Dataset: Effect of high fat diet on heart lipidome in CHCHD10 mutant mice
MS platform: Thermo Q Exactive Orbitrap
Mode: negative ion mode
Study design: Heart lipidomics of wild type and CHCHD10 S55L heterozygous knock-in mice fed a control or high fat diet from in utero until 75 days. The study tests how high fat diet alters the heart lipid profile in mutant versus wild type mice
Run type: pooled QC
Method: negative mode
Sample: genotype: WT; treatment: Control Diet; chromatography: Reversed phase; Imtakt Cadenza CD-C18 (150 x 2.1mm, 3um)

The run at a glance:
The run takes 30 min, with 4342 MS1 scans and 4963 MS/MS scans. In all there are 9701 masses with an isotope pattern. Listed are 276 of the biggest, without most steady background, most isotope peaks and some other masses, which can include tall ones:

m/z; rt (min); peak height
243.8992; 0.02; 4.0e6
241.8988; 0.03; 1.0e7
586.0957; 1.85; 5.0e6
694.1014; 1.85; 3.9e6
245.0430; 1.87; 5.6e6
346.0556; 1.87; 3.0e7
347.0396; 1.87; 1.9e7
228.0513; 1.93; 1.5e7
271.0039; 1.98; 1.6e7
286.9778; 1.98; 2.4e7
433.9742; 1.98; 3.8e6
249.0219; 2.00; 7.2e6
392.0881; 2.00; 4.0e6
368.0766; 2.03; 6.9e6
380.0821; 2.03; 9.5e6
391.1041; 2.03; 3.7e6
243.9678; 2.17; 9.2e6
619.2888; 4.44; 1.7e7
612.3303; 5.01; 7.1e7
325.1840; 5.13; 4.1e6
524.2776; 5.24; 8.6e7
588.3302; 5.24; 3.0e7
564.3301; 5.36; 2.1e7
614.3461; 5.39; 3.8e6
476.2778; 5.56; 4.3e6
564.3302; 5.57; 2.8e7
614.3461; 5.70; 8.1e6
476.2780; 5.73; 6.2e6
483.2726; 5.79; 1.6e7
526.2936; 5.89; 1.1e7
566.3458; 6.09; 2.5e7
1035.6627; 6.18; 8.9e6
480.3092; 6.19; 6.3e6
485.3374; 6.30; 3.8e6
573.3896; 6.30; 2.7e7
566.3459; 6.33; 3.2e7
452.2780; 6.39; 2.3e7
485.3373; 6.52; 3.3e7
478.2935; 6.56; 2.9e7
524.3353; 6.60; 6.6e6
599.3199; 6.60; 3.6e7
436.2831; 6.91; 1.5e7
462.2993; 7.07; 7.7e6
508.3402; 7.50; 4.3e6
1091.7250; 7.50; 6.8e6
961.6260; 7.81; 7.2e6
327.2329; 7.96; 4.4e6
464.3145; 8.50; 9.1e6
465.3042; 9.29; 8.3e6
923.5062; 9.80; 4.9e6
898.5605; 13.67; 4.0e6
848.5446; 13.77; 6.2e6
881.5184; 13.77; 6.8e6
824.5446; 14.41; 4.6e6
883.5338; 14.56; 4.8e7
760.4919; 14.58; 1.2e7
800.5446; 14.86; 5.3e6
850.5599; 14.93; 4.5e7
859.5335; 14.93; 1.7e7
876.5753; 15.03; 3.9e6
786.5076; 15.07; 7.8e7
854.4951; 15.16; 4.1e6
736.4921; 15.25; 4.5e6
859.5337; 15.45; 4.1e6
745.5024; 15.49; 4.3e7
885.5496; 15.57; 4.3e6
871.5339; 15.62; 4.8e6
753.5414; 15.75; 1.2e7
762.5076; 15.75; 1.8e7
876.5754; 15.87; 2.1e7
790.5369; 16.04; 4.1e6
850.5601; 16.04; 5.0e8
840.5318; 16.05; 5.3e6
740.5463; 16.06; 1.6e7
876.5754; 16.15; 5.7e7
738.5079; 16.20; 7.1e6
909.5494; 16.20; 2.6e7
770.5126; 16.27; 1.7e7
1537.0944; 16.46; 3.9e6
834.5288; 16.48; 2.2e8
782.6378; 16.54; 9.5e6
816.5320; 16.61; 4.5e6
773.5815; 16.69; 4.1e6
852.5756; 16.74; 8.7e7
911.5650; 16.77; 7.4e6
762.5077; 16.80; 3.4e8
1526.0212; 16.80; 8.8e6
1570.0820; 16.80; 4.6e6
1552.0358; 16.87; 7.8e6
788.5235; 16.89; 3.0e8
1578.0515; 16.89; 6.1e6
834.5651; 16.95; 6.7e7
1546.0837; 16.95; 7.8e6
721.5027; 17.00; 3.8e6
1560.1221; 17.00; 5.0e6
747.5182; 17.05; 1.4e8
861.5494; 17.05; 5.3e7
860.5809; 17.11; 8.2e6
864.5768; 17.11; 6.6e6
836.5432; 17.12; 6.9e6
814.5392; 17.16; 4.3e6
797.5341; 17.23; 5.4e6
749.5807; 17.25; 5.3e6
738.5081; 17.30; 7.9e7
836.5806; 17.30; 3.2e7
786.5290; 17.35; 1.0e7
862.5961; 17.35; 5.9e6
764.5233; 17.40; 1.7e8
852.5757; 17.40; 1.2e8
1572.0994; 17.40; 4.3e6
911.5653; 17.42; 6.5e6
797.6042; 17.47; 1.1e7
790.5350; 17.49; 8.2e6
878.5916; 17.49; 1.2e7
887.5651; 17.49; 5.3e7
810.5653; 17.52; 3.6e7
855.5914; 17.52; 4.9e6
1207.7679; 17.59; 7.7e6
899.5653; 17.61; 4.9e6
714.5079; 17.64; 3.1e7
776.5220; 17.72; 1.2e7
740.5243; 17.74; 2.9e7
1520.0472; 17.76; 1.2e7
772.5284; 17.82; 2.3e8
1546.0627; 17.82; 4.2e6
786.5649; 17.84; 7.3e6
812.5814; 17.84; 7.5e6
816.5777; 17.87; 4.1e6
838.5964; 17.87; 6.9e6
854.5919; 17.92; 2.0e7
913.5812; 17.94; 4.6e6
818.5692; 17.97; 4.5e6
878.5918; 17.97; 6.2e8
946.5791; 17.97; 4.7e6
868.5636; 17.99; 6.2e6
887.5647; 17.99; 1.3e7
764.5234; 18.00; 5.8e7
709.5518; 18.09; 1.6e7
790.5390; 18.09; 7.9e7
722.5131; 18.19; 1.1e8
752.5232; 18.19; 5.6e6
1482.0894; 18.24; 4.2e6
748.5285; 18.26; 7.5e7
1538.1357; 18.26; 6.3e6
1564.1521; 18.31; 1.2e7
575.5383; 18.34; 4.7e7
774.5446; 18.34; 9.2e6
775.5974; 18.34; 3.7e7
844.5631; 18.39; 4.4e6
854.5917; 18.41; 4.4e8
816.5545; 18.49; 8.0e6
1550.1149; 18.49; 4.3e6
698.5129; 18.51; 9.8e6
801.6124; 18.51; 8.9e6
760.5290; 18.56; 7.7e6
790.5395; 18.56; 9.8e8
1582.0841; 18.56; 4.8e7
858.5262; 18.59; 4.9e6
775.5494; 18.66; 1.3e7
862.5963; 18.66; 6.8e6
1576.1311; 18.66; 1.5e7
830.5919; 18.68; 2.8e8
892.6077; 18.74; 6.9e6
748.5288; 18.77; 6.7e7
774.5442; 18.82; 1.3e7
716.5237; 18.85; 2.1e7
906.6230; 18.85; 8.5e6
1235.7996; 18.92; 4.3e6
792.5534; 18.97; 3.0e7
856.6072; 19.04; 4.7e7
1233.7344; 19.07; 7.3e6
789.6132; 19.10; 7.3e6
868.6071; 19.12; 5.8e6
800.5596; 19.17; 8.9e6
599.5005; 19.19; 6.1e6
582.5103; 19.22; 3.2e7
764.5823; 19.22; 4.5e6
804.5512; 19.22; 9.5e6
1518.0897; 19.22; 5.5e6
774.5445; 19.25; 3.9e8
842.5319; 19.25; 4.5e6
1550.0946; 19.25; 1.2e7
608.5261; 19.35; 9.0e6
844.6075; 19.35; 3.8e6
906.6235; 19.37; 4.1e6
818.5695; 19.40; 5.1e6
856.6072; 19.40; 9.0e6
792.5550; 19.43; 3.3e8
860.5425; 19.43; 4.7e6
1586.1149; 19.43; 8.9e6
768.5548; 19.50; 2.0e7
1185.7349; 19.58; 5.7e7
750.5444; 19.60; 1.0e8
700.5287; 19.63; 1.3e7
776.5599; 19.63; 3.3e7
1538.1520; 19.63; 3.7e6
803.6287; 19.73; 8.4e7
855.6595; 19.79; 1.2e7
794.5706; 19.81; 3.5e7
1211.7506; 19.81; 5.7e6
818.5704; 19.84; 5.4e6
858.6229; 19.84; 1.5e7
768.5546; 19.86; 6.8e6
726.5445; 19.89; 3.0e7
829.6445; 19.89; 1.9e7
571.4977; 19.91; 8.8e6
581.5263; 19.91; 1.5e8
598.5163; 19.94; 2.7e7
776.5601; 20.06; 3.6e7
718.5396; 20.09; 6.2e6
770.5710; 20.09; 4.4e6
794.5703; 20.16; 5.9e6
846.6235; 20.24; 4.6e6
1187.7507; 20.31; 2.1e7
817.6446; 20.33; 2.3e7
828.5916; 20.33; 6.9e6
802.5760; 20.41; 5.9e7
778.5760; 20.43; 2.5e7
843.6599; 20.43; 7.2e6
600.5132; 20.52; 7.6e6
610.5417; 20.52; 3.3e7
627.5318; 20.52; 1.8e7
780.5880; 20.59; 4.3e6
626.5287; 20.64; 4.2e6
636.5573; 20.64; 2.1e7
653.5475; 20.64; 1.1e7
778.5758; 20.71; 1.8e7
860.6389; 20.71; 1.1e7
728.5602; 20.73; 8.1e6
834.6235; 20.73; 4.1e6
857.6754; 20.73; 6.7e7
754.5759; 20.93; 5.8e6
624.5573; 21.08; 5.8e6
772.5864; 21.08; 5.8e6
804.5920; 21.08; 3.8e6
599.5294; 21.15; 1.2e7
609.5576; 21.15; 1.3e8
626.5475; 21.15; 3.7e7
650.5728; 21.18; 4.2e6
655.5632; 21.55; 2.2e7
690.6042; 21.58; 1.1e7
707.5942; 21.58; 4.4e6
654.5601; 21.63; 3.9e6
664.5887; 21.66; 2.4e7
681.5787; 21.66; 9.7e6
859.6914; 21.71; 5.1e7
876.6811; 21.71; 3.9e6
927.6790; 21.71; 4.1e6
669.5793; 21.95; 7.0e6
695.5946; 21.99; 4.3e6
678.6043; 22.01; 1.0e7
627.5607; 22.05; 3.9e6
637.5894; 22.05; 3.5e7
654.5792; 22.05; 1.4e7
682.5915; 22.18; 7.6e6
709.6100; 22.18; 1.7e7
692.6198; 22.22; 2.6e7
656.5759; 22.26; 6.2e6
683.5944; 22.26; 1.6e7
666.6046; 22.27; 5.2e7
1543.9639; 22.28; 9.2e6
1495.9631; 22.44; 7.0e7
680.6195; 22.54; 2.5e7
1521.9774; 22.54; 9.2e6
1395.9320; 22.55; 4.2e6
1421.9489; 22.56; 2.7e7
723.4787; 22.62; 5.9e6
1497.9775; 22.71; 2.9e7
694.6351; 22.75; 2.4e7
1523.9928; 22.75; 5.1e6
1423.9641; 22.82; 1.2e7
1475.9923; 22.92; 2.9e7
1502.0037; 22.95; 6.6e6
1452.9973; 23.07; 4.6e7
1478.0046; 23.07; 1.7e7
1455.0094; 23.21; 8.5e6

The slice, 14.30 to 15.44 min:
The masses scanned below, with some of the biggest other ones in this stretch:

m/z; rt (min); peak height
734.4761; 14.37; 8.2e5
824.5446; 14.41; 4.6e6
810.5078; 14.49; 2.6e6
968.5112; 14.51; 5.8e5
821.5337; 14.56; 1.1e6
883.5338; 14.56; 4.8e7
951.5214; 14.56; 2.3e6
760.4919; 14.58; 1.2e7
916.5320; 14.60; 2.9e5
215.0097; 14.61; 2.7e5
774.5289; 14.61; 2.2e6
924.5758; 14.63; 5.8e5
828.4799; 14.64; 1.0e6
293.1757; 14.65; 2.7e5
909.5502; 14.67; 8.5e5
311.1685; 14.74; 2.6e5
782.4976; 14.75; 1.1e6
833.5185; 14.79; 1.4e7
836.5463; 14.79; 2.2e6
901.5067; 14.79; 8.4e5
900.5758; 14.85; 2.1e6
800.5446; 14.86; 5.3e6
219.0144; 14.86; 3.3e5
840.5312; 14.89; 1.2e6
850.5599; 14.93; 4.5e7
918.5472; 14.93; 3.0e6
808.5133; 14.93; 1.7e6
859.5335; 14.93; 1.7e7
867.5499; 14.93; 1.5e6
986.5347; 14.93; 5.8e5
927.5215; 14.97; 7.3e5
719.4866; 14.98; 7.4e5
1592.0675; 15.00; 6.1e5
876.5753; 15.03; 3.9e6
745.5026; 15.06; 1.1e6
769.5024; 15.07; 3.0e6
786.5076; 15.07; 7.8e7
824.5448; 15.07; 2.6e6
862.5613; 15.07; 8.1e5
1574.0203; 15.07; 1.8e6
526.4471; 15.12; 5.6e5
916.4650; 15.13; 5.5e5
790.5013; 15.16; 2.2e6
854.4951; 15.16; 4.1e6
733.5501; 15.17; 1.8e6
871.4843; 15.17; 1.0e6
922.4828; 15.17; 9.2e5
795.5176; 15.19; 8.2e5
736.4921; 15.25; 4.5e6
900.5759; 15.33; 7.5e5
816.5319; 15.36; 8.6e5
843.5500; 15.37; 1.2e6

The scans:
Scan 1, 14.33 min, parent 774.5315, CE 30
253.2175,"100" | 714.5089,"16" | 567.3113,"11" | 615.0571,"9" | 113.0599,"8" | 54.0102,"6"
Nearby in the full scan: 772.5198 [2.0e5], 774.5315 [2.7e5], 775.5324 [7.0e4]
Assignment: [M+HCOO]- of PC 16:1_16:1, C40H76NO8P (rule-based lipid annotation). Double-bond positions are not determined.
Peak formulas, by exact mass:
  714.5089 C39H73NO8P- loss of C2H4O2
  253.2175 C16H29O2-
  113.0599 C6H9O2-

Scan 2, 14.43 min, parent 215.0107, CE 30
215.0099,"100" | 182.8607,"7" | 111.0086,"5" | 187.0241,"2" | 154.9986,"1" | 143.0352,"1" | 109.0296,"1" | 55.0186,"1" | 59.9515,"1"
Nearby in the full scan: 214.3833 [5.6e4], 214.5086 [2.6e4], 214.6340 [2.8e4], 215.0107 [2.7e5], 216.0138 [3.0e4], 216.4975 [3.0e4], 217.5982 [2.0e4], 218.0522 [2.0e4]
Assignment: Tentative composition C10H3N2O4-.

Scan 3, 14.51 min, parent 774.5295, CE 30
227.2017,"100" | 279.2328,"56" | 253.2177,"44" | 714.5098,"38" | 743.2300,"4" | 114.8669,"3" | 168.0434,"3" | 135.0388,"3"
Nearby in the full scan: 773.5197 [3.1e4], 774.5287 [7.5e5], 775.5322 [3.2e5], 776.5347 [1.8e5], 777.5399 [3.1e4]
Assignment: phosphatidylcholine; PC 32:2; C40H76NO8P; [M+HCOO]-. Only the total of carbons and double bonds is known.
Peak formulas, by exact mass:
  714.5098 C39H73NO8P- loss of C2H4O2
  279.2328 C18H31O2-
  253.2177 C16H29O2-
  227.2017 C14H27O2-

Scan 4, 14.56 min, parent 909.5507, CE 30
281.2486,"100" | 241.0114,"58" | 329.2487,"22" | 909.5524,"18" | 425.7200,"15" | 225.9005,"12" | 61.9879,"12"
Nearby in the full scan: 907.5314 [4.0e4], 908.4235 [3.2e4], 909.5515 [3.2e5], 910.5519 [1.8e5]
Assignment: PI 18:1_22:5, C49H83O13P, [M-H]-; phosphatidylinositol by its class-specific fragments.
Peak formulas, by exact mass:
  909.5524 precursor
  329.2487 C22H33O2-
  281.2486 C18H33O2-
  241.0114 C6H10O8P-

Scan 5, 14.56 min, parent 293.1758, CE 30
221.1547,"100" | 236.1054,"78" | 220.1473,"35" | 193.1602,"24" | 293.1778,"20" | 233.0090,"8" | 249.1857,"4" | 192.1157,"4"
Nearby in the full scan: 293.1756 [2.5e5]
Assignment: [M-H]- of C17H26O4; probably CC(C)(C)C1=CC(O)(CCC(=O)O)C=C(C(C)(C)C)C1=O or a near isomer. Confidence 0.81.
Peak formulas, by exact mass:
  293.1778 precursor
  236.1054 C13H16O4-•
  221.1547 C14H21O2- loss of C3H4O2
  220.1473 C14H20O2-•
  193.1602 C13H21O-
Candidates for C17H26O4 [M-H]-, with the chance of each:
  CC(C)(C)C1=CC(O)(CCC(=O)O)C=C(C(C)(C)C)C1=O 44%
  something else 56%

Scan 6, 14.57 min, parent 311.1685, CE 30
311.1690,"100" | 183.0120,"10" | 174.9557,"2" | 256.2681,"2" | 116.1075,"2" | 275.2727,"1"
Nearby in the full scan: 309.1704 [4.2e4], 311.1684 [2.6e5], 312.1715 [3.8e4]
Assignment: Tentative composition C17H27O3S-. Confidence 0.64.
Peak formulas, by exact mass:
  311.1690 precursor
  183.0120 C8H7O3S-

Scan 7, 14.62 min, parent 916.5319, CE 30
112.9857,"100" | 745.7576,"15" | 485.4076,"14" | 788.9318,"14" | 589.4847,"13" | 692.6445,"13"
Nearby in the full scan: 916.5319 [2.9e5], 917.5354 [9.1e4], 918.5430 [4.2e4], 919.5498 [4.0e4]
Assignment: Tentative composition C48H80NNaO12P-. Another ion of the same compound would help confirm this. Confidence 0.60.
Peak formulas, by exact mass:
  589.4847 C37H65O5-
  112.9857 C2H2NaO4-

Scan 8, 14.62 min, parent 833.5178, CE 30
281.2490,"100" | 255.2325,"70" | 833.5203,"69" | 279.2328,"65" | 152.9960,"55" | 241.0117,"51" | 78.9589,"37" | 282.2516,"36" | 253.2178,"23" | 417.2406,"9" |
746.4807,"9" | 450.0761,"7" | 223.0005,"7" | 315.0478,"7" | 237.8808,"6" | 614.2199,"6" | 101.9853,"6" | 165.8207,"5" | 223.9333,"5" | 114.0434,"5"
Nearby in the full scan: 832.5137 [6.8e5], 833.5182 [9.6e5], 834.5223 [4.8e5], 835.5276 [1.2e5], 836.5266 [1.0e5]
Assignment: [M-H]- of PI 34:2, C43H79O13P (rule-based lipid annotation).
Peak formulas, by exact mass:
  833.5203 precursor
  417.2406 C21H38O6P-
  315.0478 C9H16O10P-
  281.2490 C18H33O2-
  279.2328 C18H31O2-
  255.2325 C16H31O2-
  253.2178 C16H29O2-
  241.0117 C6H10O8P-
  223.0005 C6H8O7P-
  152.9960 C3H6O5P-
  78.9589 O3P-

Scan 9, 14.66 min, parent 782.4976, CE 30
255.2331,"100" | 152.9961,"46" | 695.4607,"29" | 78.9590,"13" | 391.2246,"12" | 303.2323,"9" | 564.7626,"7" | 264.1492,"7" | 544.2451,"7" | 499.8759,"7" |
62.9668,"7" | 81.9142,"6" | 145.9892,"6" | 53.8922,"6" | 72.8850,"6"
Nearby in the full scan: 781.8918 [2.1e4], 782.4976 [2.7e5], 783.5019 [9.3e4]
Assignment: Composition C42H73NO10P-; not identified further. Confidence 1.00.
Peak formulas, by exact mass:
  391.2246 C19H36O6P-
  303.2323 C20H31O2-
  255.2331 C16H31O2-
  152.9961 C3H6O5P-
  78.9590 O3P-

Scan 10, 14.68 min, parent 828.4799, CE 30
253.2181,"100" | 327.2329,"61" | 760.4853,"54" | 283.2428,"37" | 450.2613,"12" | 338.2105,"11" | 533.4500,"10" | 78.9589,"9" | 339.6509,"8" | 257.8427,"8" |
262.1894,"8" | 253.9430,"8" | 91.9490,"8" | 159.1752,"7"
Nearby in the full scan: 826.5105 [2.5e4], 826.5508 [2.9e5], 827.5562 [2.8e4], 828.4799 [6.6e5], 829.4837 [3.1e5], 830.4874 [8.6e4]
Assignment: [M-H+HCOONa]- of PE 38:7, C43H72NO8P. Another ion of the same compound would help confirm this. Confidence 0.91.
Peak formulas, by exact mass:
  327.2329 C22H31O2-
  283.2428 C21H31-
  253.2181 C16H29O2-
  159.1752 C10H23O-
  78.9589 O3P-

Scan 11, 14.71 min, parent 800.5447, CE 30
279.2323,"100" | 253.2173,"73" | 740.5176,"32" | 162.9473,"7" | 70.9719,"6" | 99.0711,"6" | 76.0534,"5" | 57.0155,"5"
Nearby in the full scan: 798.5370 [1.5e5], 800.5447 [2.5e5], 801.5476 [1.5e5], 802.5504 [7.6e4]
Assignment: [M+HCOO]- of PC 34:3, C42H78NO8P. Confidence 0.97.
Peak formulas, by exact mass:
  279.2323 C18H31O2-
  253.2173 C16H29O2-

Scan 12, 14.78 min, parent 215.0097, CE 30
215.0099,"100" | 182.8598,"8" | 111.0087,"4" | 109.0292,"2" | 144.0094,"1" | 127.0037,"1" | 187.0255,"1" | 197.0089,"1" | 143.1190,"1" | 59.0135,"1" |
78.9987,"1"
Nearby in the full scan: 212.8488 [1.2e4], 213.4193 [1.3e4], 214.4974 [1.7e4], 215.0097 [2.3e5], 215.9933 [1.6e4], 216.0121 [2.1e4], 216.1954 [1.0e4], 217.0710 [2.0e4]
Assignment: Tentative composition C10H3N2O4-.

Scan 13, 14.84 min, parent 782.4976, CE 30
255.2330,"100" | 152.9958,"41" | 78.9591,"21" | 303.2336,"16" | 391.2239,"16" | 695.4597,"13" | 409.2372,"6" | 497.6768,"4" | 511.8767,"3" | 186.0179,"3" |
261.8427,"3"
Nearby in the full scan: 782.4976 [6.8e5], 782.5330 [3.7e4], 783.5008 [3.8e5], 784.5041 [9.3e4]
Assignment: Composition C42H73NO10P-; not identified further. Confidence 1.00.
Peak formulas, by exact mass:
  303.2336 C20H31O2-
  255.2330 C16H31O2-
  152.9958 C3H6O5P-
  78.9591 O3P-

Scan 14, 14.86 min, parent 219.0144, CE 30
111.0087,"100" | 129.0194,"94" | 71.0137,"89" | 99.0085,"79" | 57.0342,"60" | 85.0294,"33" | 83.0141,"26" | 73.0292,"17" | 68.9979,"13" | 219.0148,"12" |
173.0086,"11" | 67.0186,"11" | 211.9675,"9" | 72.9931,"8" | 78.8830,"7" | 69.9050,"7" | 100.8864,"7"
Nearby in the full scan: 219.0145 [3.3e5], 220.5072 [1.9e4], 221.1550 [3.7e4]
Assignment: Composition C7H7O8-; not identified further. Confidence 0.99.
Peak formulas, by exact mass:
  219.0148 precursor
  173.0086 C6H5O6- loss of CH2O2
  129.0194 C5H5O4- loss of C2H2O4
  111.0087 C5H3O3-
  99.0085 C4H3O3-
  85.0294 C4H5O2-
  83.0141 C4H3O2-
  73.0292 C3H5O2-
  72.9931 C2HO3-
  71.0137 C3H3O2-
  68.9979 C3HO2-
  67.0186 C4H3O-
  57.0342 C3H5O-

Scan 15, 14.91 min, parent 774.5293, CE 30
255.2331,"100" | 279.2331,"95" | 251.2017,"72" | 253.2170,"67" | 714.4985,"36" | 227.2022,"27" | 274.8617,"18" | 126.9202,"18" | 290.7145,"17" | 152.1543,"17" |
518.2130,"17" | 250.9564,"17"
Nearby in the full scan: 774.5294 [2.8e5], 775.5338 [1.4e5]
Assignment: [M+HCOO]- of PC 32:2, C40H76NO8P. Confidence 0.94.
Peak formulas, by exact mass:
  279.2331 C18H31O2-
  255.2331 C16H31O2-
  253.2170 C16H29O2-
  251.2017 C16H27O2-
  227.2022 C14H27O2-

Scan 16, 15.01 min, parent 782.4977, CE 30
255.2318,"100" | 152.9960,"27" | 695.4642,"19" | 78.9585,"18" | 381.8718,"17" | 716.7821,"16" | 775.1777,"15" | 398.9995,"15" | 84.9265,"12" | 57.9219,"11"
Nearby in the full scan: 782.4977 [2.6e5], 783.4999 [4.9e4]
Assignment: Composition C42H73NO10P-; not identified further.

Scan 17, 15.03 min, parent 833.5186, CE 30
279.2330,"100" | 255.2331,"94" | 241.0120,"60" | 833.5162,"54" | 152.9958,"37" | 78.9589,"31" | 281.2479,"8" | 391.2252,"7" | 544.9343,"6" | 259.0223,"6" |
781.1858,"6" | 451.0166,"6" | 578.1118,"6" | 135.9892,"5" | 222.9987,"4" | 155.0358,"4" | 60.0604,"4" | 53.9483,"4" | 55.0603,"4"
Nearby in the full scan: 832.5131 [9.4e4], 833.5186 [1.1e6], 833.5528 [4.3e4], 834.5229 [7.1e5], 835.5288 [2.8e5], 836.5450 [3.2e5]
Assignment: PI 16:0_18:2, C43H79O13P, [M-H]-; phosphatidylinositol by its class-specific fragments.
Peak formulas, by exact mass:
  833.5162 precursor
  391.2252 C19H36O6P-
  281.2479 C18H33O2-
  279.2330 C18H31O2-
  259.0223 C6H12O9P-
  255.2331 C16H31O2-
  241.0120 C6H10O8P-
  155.0358 C7H7O4-
  152.9958 C3H6O5P-
  78.9589 O3P-

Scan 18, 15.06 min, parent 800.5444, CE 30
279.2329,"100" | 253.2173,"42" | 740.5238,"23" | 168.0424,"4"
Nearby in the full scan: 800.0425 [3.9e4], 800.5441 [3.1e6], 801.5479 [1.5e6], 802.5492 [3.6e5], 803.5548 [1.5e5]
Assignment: The fragments point to phosphatidylcholine: PC 16:1_18:2, C42H78NO8P, [M+HCOO]-.
Peak formulas, by exact mass:
  740.5238 C41H75NO8P- loss of C2H4O2
  279.2329 C18H31O2-
  253.2173 C16H29O2-

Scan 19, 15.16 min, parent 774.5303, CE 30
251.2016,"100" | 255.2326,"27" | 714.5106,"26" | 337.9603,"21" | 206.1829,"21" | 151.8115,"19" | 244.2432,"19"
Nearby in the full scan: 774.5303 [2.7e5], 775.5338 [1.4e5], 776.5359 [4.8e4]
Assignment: Level 3: PC 16:0_16:2 | C40H76NO8P | [M+HCOO]-.
Peak formulas, by exact mass:
  255.2326 C16H31O2-
  251.2016 C16H27O2-

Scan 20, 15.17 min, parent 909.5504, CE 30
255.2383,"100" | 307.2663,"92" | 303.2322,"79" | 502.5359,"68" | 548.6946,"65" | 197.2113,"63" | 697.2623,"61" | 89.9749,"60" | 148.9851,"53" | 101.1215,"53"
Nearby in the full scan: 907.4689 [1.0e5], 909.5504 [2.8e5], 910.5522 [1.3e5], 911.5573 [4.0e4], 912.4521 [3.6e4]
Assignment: Tentative composition C49H82O13P-. Much of the strong signal is not assigned to this ion.

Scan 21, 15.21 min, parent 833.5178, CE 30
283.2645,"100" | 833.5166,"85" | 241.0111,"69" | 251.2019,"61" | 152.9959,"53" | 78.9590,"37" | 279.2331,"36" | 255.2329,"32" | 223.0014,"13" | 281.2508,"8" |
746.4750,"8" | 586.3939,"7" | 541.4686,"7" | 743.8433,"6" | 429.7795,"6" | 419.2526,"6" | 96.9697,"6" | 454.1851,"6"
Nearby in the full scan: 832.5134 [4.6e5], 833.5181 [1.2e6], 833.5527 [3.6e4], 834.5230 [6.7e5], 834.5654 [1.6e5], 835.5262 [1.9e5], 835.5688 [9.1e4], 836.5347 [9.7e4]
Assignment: PI 34:2, C43H79O13P, [M-H]-; phosphatidylinositol by its class-specific fragments.
Peak formulas, by exact mass:
  833.5166 precursor
  283.2645 C18H35O2-
  279.2331 C18H31O2-
  255.2329 C16H31O2-
  251.2019 C16H27O2-
  241.0111 C6H10O8P-
  223.0014 C6H8O7P-
  152.9959 C3H6O5P-
  96.9697 H2O4P-
  78.9590 O3P-

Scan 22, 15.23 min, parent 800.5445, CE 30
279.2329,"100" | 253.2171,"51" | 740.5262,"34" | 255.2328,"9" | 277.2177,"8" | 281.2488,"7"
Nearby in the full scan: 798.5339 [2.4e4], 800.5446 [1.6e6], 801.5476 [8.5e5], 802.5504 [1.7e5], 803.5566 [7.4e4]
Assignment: Level 3: PC 16:1_18:2 | C42H78NO8P | [M+HCOO]-.
Peak formulas, by exact mass:
  281.2488 C18H33O2-
  279.2329 C18H31O2-
  277.2177 C18H29O2-
  255.2328 C16H31O2-
  253.2171 C16H29O2-

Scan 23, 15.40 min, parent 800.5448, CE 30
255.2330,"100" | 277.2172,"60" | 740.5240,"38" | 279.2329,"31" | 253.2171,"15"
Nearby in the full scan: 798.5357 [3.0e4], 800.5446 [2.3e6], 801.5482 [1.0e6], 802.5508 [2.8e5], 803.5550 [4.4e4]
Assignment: Lipid: PC 16:0_18:3 (C42H78NO8P, [M+HCOO]-). Chain lengths come from the fragments; sn-positions and double-bond positions are open.
Peak formulas, by exact mass:
  740.5240 C41H75NO8P- loss of C2H4O2
  279.2329 C18H31O2-
  277.2172 C18H29O2-
  255.2330 C16H31O2-
  253.2171 C16H29O2-

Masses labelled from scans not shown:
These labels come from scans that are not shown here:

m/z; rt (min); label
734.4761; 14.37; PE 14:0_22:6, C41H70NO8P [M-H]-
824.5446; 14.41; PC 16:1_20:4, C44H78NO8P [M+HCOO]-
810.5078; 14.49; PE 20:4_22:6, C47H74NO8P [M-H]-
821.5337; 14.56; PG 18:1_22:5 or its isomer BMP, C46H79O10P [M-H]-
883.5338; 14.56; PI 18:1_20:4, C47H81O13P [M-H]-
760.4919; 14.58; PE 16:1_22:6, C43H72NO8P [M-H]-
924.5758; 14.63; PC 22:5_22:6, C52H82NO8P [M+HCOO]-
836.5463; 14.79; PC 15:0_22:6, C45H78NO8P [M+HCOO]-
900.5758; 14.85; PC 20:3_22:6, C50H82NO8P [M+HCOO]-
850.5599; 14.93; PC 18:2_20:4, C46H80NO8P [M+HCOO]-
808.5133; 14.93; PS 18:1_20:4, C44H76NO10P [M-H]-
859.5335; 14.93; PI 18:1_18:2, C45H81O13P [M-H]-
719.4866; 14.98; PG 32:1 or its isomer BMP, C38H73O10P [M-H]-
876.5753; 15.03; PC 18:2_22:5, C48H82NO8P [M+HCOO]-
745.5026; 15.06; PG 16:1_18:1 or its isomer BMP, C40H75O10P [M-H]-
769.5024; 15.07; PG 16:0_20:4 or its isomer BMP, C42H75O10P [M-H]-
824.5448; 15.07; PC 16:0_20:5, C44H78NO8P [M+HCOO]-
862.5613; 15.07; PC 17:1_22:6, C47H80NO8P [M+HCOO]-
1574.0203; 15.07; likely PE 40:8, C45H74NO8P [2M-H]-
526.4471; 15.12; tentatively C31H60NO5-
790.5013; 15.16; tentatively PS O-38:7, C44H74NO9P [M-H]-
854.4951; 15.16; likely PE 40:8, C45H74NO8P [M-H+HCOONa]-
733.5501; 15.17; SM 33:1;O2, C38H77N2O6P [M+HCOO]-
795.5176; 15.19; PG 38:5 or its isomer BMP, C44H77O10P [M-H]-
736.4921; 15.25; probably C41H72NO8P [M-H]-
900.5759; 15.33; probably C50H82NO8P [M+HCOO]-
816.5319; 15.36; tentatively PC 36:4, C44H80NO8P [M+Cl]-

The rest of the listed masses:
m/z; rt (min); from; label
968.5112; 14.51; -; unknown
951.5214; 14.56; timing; probably [M-H+HCOONa]- of the molecule that gives 883.5338 (PI 18:1_20:4)
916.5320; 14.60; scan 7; tentatively C48H80NNaO12P-
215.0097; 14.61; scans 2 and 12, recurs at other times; tentatively C10H3N2O4- (perhaps background, or a peak's tail)
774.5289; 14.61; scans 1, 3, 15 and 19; PC 16:1_16:1, C40H76NO8P [M+HCOO]-
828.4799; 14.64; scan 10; likely PE 38:7, C43H72NO8P [M-H+HCOONa]-
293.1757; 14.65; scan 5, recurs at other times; likely CC(C)(C)C1=CC(O)(CCC(=O)O)C=C(C(C)(C)C)C1=O or an isomer, C17H26O4 [M-H]-, usually a lab contaminant (perhaps background, or a peak's tail)
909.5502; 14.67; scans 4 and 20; PI 18:1_22:5, C49H83O13P [M-H]-
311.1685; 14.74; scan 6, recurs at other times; tentatively C17H27O3S- (perhaps background, or a peak's tail)
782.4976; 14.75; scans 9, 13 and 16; C42H73NO10P-
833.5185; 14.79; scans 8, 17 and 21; PI 34:2, C43H79O13P [M-H]-
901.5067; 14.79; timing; probably [M-H+HCOONa]- of the molecule that gives 833.5185 (PI 34:2)
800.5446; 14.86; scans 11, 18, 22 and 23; PC 34:3, C42H78NO8P [M+HCOO]-
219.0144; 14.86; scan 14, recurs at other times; C7H7O8- (perhaps background, or a peak's tail)
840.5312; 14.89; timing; probably [M+Cl]- of the molecule that gives 850.5599 (PC 18:2_20:4)
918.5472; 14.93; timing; probably [M+HCOO+HCOONa]- of the molecule that gives 850.5599 (PC 18:2_20:4)
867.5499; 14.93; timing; probably [M+NO3]- of the molecule that gives 850.5599 (PC 18:2_20:4)
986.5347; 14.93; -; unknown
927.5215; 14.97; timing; probably [M-H+HCOONa]- of the molecule that gives 859.5335 (PI 18:1_18:2)
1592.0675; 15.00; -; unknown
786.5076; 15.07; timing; probably [M-H]- of the molecule that gives 1574.0203 (likely PE 40:8)
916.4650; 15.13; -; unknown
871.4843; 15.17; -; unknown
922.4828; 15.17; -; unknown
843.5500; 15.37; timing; probably [M+NO3]- of the molecule that gives 816.5319 (tentatively PC 36:4)

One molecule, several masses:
- At 14.56 min, 2 masses probably come from one molecule, PI 18:1_20:4 (C47H81O13P): 883.5338 [M-H]- and 951.5214 [M-H+HCOONa]-.
- At 14.79 min, 2 masses probably come from one molecule, PI 34:2 (C43H79O13P): 833.5185 [M-H]- and 901.5067 [M-H+HCOONa]-.
- At 14.93 min, 4 masses probably come from one molecule, PC 18:2_20:4 (C46H80NO8P): 850.5599 [M+HCOO]-, 840.5312 [M+Cl]-, 867.5499 [M+NO3]- and 918.5472 [M+HCOO+HCOONa]-.
- At 14.93 min, 2 masses probably come from one molecule, PI 18:1_18:2 (C45H81O13P): 859.5335 [M-H]- and 927.5215 [M-H+HCOONa]-.
- At 15.07 min, 2 masses probably come from one molecule, likely PE 40:8 (C45H74NO8P): 1574.0203 [2M-H]- and 786.5076 [M-H]-.
- At 15.36 min, 2 masses probably come from one molecule, tentatively PC 36:4 (C44H80NO8P): 816.5319 [M+Cl]- and 843.5500 [M+NO3]-.